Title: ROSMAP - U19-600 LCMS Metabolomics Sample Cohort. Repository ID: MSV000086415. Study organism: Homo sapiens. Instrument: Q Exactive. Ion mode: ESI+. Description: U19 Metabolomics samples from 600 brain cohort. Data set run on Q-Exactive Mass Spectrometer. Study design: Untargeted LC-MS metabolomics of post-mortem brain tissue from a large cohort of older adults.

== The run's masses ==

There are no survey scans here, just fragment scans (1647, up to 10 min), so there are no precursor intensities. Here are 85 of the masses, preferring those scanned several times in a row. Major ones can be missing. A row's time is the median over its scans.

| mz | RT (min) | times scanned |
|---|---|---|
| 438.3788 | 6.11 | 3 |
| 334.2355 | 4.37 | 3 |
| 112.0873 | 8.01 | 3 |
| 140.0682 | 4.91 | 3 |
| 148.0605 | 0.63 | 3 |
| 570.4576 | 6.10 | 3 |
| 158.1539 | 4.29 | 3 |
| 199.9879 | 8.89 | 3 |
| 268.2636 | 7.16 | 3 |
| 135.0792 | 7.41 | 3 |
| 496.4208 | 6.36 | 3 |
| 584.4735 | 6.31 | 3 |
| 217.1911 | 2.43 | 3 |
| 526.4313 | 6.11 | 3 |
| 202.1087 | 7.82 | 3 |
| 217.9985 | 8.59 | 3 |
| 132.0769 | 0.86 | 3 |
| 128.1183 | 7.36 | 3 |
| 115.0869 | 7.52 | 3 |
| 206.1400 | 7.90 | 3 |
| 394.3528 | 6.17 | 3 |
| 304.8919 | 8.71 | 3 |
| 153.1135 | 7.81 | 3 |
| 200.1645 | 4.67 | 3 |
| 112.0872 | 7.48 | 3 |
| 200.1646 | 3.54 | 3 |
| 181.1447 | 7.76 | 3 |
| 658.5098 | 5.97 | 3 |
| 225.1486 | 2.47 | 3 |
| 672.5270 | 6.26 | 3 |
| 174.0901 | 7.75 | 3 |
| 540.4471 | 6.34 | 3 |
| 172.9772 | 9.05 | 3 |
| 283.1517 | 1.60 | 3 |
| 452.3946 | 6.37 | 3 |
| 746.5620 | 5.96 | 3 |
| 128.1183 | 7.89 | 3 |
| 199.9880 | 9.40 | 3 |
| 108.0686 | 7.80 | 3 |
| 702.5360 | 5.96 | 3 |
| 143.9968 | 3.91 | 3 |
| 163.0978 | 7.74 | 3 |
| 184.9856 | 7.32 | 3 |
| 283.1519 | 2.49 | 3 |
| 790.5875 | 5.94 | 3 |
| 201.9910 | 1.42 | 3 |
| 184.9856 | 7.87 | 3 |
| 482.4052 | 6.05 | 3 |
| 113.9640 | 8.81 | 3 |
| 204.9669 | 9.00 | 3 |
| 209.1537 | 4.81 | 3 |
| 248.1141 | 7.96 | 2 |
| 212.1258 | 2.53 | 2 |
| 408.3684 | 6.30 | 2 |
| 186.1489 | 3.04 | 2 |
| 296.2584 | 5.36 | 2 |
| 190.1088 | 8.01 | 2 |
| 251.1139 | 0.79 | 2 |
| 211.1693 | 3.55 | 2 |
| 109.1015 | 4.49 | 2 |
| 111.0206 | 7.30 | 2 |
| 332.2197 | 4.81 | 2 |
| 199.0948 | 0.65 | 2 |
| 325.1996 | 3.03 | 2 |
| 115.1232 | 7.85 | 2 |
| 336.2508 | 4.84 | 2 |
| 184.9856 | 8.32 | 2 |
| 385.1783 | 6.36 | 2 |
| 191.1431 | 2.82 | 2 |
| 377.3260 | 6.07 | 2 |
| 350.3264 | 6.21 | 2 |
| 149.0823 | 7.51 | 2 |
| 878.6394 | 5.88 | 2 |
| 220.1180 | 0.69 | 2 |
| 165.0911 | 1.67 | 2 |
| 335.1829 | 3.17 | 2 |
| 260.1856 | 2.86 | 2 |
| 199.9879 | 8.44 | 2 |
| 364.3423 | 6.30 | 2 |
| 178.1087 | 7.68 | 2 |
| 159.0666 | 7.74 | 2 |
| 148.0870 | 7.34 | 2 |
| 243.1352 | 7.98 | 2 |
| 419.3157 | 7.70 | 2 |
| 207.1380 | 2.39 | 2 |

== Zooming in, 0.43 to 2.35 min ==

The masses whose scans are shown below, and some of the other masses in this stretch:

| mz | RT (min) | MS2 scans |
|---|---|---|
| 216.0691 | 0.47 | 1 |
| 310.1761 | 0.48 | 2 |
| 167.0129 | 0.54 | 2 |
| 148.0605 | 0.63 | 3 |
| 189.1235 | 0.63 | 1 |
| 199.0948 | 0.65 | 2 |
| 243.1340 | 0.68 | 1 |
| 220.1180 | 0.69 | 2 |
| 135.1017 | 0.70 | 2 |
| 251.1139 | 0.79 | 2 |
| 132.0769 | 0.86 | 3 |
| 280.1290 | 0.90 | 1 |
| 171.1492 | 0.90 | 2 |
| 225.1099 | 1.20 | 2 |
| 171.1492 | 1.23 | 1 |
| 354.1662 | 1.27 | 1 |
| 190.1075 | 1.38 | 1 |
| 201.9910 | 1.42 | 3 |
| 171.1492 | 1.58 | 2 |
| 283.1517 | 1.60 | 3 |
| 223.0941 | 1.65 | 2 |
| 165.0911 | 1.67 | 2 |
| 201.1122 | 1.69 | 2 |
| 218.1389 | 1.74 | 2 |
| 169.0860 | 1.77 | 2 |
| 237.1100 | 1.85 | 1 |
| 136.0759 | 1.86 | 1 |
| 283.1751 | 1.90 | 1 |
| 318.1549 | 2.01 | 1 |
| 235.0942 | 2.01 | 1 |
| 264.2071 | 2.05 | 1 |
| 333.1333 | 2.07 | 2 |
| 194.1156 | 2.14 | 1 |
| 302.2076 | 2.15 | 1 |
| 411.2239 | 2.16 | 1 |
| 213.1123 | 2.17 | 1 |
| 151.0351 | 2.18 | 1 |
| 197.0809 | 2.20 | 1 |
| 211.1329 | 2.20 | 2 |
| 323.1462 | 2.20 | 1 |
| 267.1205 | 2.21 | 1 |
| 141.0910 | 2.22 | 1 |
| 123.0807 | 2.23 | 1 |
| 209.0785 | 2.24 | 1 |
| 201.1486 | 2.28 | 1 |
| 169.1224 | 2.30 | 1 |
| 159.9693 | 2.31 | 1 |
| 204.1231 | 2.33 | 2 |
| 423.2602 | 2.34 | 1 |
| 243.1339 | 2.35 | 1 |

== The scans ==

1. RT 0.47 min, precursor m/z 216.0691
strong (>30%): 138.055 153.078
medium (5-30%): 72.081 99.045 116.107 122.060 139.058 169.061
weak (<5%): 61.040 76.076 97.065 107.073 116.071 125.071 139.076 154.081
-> Ion formula probably C9H14NO3S+. (p = 0.82).
Fragment ions:
72.081 C4H10N+
99.045 C5H7O2+
116.107 C6H14NO+ (C3O2S lost)
122.060 C7H8NO+ (C2H6O2S lost)
138.055 C7H8NO2+ (C2H6OS lost)
153.078 C8H11NO2+•

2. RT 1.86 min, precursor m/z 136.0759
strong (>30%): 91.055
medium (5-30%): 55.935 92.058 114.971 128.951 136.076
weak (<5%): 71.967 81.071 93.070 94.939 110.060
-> Ion formula C8H10NO+; adduct and structure open. (p = 0.99). Class: Benzene and substituted derivatives.
Fragment ions:
91.055 C7H7+ (CH3NO lost)
93.070 C7H9+ (HNCO lost)
136.076 C8H10NO+ precursor

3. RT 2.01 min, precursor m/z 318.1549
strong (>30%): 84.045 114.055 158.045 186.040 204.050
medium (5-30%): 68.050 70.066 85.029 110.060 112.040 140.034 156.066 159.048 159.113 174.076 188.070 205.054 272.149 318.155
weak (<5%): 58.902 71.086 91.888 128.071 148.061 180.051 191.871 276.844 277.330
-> Likely formula C14H23NO7 ([M+H]+, ion C14H24NO7+). (p = 0.97). Class: Carboxylic acids and derivatives.
Fragment ions:
68.050 C4H6N+
70.066 C4H8N+
84.045 C4H6NO+
85.029 C4H5O2+
110.060 C6H8NO+
112.040 C5H6NO2+
114.055 C5H8NO2+
128.071 C6H10NO2+
140.034 C6H6NO3+
148.061 C5H10NO4+
156.066 C7H10NO3+
158.045 C6H8NO4+
174.076 C7H12NO4+
180.051 C5H10NO6+
186.040 C7H8NO5+
188.070 C11H10NO2+
204.050 C7H10NO6+
318.155 C14H24NO7+ precursor

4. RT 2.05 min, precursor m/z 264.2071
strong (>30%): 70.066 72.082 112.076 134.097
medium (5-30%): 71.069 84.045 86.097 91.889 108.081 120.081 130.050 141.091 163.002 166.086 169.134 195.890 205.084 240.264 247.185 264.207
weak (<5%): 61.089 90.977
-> Ion formula C15H26N3O+; adduct and structure open. (p = 0.98).
Fragment ions:
70.066 C4H8N+
72.082 C4H10N+
84.045 C4H6NO+
86.097 C5H12N+
108.081 C7H10N+
112.076 C6H10NO+
120.081 C8H10N+
134.097 C9H12N+
169.134 C9H17N2O+ (C6H9N lost)
264.207 C15H26N3O+ precursor

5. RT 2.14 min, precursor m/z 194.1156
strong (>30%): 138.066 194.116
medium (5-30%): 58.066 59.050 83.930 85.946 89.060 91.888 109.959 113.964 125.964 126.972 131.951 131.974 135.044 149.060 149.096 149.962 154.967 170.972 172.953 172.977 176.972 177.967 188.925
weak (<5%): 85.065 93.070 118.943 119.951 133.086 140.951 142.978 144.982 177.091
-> Reads as inorganic or metal-containing ion. This scan alone may not settle the call. (p = 0.78)

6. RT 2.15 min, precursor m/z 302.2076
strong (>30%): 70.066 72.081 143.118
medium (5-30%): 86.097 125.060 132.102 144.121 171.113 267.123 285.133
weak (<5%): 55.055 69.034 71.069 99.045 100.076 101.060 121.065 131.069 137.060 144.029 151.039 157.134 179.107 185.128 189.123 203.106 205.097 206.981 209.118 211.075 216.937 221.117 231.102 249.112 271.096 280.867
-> Likely formula C14H27N3O4 ([M+H]+, ion C14H28N3O4+). (p = 0.85).
Fragment ions:
70.066 C4H8N+
72.081 C4H10N+
86.097 C5H12N+
99.045 C5H7O2+
125.060 C7H9O2+
132.102 C6H14NO2+
137.060 C8H9O2+
143.118 C7H15N2O+
171.113 C8H15N2O2+
185.128 C9H17N2O2+
Possible structures for C14H27N3O4 [M+H]+ (probability):
18% Ala-Val-Leu, CC(C)CC(NC(=O)C(NC(=O)C(C)N)C(C)C)C(=O)O
9% Ala-Val-Ile, CCC(C)C(NC(=O)C(NC(=O)C(C)N)C(C)C)C(=O)O
73% something else

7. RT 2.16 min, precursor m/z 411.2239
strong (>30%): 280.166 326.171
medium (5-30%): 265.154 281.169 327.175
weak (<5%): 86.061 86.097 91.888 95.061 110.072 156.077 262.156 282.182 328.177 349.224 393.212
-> Formula candidates: C19H31N4O6+ 0.48.

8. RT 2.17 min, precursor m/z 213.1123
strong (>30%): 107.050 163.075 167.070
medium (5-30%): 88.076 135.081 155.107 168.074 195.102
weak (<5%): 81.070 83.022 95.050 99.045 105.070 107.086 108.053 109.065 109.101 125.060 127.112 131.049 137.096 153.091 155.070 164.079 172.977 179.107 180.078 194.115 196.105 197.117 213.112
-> [M+H]+ of C11H16O4; best candidate, uncertain: 4-(3-hydroxypropyl)-2,6-dimethoxyphenol, COc1cc(CCCO)cc(OC)c1O. (p = 0.67). Class: Phenols.
Fragment ions:
81.070 C6H9+
107.050 C7H7O+
127.112 C8H15O+ (C3H2O3 lost)
135.081 C9H11O+ (C2H6O3 lost)
155.107 C9H15O2+ (C2H2O2 lost)
163.075 C10H11O2+
167.070 C9H11O3+ (C2H6O lost)
195.102 C11H15O3+ (H2O lost)
213.112 C11H17O4+ precursor
Possible structures for C11H16O4 [M+H]+ (probability):
67% 4-(3-hydroxypropyl)-2,6-dimethoxyphenol, COc1cc(CCCO)cc(OC)c1O
33% something else

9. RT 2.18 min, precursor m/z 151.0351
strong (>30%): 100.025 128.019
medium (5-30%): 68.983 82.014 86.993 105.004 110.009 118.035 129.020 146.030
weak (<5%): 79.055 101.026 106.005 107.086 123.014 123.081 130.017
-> Probably not a sample metabolite as such: magnesium adduct ion, MgC5H7N2O2+. (p = 0.79)

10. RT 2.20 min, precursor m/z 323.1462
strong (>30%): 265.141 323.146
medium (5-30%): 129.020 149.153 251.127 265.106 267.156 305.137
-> Ion formula probably C15H24NaO6+. (p = 0.51).
Fragment ions:
265.106 C12H18NaO5+ (C3H6O lost)
265.141 C13H22NaO4+ (C2H2O2 lost)
305.137 C15H22NaO5+ (H2O lost)
323.146 C15H24NaO6+ precursor

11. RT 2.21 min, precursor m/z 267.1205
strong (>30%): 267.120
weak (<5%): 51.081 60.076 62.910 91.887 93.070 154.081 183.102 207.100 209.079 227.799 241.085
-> Ion formula probably C12H20NaO5+. This scan alone may not settle the call.

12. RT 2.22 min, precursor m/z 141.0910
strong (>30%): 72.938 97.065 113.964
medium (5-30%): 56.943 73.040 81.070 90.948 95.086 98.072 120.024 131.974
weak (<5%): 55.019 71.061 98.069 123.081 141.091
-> Ion formula C8H13O2+; adduct and structure open. Much of the strong signal is not assigned to this ion.

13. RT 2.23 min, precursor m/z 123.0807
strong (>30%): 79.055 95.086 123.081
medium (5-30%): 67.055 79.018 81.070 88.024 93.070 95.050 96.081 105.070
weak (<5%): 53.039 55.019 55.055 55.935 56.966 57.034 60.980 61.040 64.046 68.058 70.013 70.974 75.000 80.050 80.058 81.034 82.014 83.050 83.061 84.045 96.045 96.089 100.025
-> Likely formula C8H10O ([M+H]+, ion C8H11O+). (p = 0.86).
Fragment ions:
55.055 C4H7+ (C4H4O lost)
67.055 C5H7+ (C3H4O lost)
79.018 C5H3O+ (C3H8 lost)
79.055 C6H7+ (C2H4O lost)
81.034 C5H5O+ (C3H6 lost)
81.070 C6H9+ (C2H2O lost)
93.070 C7H9+ (CH2O lost)
95.050 C6H7O+ (C2H4 lost)
95.086 C7H11+ (CO lost)
105.070 C8H9+ (H2O lost)
123.081 C8H11O+ precursor

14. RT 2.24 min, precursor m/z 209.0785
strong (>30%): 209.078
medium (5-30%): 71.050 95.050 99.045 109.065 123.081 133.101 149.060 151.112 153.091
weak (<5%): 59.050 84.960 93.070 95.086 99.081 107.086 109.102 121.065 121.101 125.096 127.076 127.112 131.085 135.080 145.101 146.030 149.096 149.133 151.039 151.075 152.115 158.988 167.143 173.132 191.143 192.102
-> Likely formula C9H14O4 ([M+Na]+, ion C9H14NaO4+). This scan alone may not settle the call. (p = 0.70).
Fragment ions:
59.050 C3H7O+
71.050 C4H7O+
93.070 C7H9+
95.050 C6H7O+
95.086 C7H11+
99.045 C5H7O2+
99.081 C6H11O+
107.086 C8H11+
109.065 C7H9O+
121.065 C8H9O+
123.081 C8H11O+ (CH3NaO3 lost)
125.096 C8H13O+ (CHNaO3 lost)
127.076 C7H11O2+ (C2H3NaO2 lost)
135.080 C9H11O+
149.060 C9H9O2+
151.075 C9H11O2+
209.078 C9H14NaO4+ precursor

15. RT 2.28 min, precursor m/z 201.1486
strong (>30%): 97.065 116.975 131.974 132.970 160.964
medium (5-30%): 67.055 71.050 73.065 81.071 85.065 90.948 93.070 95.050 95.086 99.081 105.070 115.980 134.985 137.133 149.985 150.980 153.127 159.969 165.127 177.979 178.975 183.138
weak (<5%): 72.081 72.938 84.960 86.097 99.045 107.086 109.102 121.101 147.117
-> Ion formula probably C11H21O3+. Much of the strong signal is not assigned to this ion.

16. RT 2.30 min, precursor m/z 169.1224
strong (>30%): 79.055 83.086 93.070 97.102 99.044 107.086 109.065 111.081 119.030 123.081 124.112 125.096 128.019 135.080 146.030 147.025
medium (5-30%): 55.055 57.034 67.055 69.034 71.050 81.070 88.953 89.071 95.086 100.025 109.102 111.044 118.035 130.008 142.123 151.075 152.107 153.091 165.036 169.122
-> Likely formula C10H16O2 ([M+H]+, ion C10H17O2+). (p = 0.85).
Fragment ions:
55.055 C4H7+
57.034 C3H5O+
67.055 C5H7+
69.034 C4H5O+
71.050 C4H7O+ (C6H10O lost)
79.055 C6H7+ (C4H10O2 lost)
81.070 C6H9+ (C4H8O2 lost)
83.086 C6H11+ (C4H6O2 lost)
93.070 C7H9+ (C3H8O2 lost)
95.086 C7H11+ (C3H6O2 lost)
97.102 C7H13+ (C3H4O2 lost)
99.044 C5H7O2+ (C5H10 lost)
107.086 C8H11+ (C2H6O2 lost)
109.065 C7H9O+ (C3H8O lost)
109.102 C8H13+ (C2H4O2 lost)
111.044 C6H7O2+ (C4H10 lost)
111.081 C7H11O+ (C3H6O lost)
123.081 C8H11O+ (C2H6O lost)
125.096 C8H13O+ (C2H4O lost)
135.080 C9H11O+
153.091 C9H13O2+ (CH4 lost)
169.122 C10H17O2+ precursor

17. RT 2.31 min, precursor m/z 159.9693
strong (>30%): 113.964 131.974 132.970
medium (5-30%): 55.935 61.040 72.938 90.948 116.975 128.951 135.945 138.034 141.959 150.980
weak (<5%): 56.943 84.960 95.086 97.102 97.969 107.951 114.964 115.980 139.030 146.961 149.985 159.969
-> Reads as inorganic or metal-containing ion. (p = 0.80)

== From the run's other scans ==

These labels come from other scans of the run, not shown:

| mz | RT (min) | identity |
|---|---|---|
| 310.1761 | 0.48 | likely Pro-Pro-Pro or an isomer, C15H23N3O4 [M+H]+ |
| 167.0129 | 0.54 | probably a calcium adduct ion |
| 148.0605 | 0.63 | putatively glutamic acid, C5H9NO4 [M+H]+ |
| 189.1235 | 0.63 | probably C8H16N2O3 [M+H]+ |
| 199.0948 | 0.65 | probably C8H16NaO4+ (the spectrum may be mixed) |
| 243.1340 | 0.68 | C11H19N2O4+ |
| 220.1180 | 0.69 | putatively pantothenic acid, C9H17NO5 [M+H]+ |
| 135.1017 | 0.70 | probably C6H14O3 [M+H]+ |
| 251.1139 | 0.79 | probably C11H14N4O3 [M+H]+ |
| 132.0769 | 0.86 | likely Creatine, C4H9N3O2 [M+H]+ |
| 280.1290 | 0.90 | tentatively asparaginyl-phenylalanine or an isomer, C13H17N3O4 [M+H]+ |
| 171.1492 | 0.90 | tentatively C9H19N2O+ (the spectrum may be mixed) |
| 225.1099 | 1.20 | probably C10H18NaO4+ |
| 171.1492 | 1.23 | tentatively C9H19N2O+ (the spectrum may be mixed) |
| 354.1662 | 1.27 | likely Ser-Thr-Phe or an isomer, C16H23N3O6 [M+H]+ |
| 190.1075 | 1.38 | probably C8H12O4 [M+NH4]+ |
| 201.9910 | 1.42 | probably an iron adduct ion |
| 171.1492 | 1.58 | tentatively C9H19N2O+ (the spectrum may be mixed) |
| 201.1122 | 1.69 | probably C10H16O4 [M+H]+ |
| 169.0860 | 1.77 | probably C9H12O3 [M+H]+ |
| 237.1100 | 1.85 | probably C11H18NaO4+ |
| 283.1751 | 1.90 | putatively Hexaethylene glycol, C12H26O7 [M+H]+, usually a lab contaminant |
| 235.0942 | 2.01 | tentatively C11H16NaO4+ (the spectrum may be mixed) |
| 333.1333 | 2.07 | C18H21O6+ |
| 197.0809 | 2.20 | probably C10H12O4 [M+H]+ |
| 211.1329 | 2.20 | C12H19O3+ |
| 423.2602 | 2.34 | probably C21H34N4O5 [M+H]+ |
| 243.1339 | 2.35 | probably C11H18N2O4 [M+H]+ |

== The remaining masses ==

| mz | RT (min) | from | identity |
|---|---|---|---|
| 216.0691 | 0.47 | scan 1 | tentatively C9H14NO3S+ |
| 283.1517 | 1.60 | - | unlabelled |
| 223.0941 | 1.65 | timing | probably [M+Na]+ of the molecule that gives 201.1122 (C10H16O4) |
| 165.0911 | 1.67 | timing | probably [M+H-2H2O]+ of the molecule that gives 201.1122 (C10H16O4) |
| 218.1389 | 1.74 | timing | probably [M+NH4]+ of the molecule that gives 201.1122 (C10H16O4) |
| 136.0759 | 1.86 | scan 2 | C8H10NO+ |
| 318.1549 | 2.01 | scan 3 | probably C14H23NO7 [M+H]+ |
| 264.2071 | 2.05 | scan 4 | C15H26N3O+ |
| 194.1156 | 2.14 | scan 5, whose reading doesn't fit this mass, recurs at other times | unlabelled (perhaps background, or a peak's tail) |
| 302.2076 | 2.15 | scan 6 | probably C14H27N3O4 [M+H]+ |
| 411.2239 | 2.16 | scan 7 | unlabelled |
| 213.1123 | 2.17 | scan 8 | tentatively 4-(3-hydroxypropyl)-2,6-dimethoxyphenol, C11H16O4 [M+H]+ |
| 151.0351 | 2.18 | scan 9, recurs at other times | probably a magnesium adduct ion (perhaps background, or a peak's tail) |
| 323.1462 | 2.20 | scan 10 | tentatively C15H24NaO6+ |
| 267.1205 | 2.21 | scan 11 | tentatively C12H20NaO5+ |
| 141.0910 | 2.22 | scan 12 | probably C8H13O2+ (the spectrum may be mixed) |
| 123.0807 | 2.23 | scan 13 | probably C8H10O [M+H]+ |
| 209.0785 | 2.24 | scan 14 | probably C9H14O4 [M+Na]+ |
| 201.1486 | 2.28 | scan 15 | tentatively C11H21O3+ (the spectrum may be mixed) |
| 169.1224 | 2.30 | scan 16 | probably C10H16O2 [M+H]+ |
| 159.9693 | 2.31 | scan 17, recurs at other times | probably an inorganic or metal-containing ion (perhaps background, or a peak's tail) |
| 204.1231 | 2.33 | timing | probably [M+NH4]+ of the molecule that gives 209.0785 (C9H14O4) |

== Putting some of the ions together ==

- At 1.69 min, 4 masses probably come from one molecule, C10H16O4: 201.1122 [M+H]+, 223.0941 [M+Na]+, 218.1389 [M+NH4]+ and 165.0911 [M+H-2H2O]+.
- At 2.24 min, 2 masses probably come from one molecule, C9H14O4: 209.0785 [M+Na]+ and 204.1231 [M+NH4]+.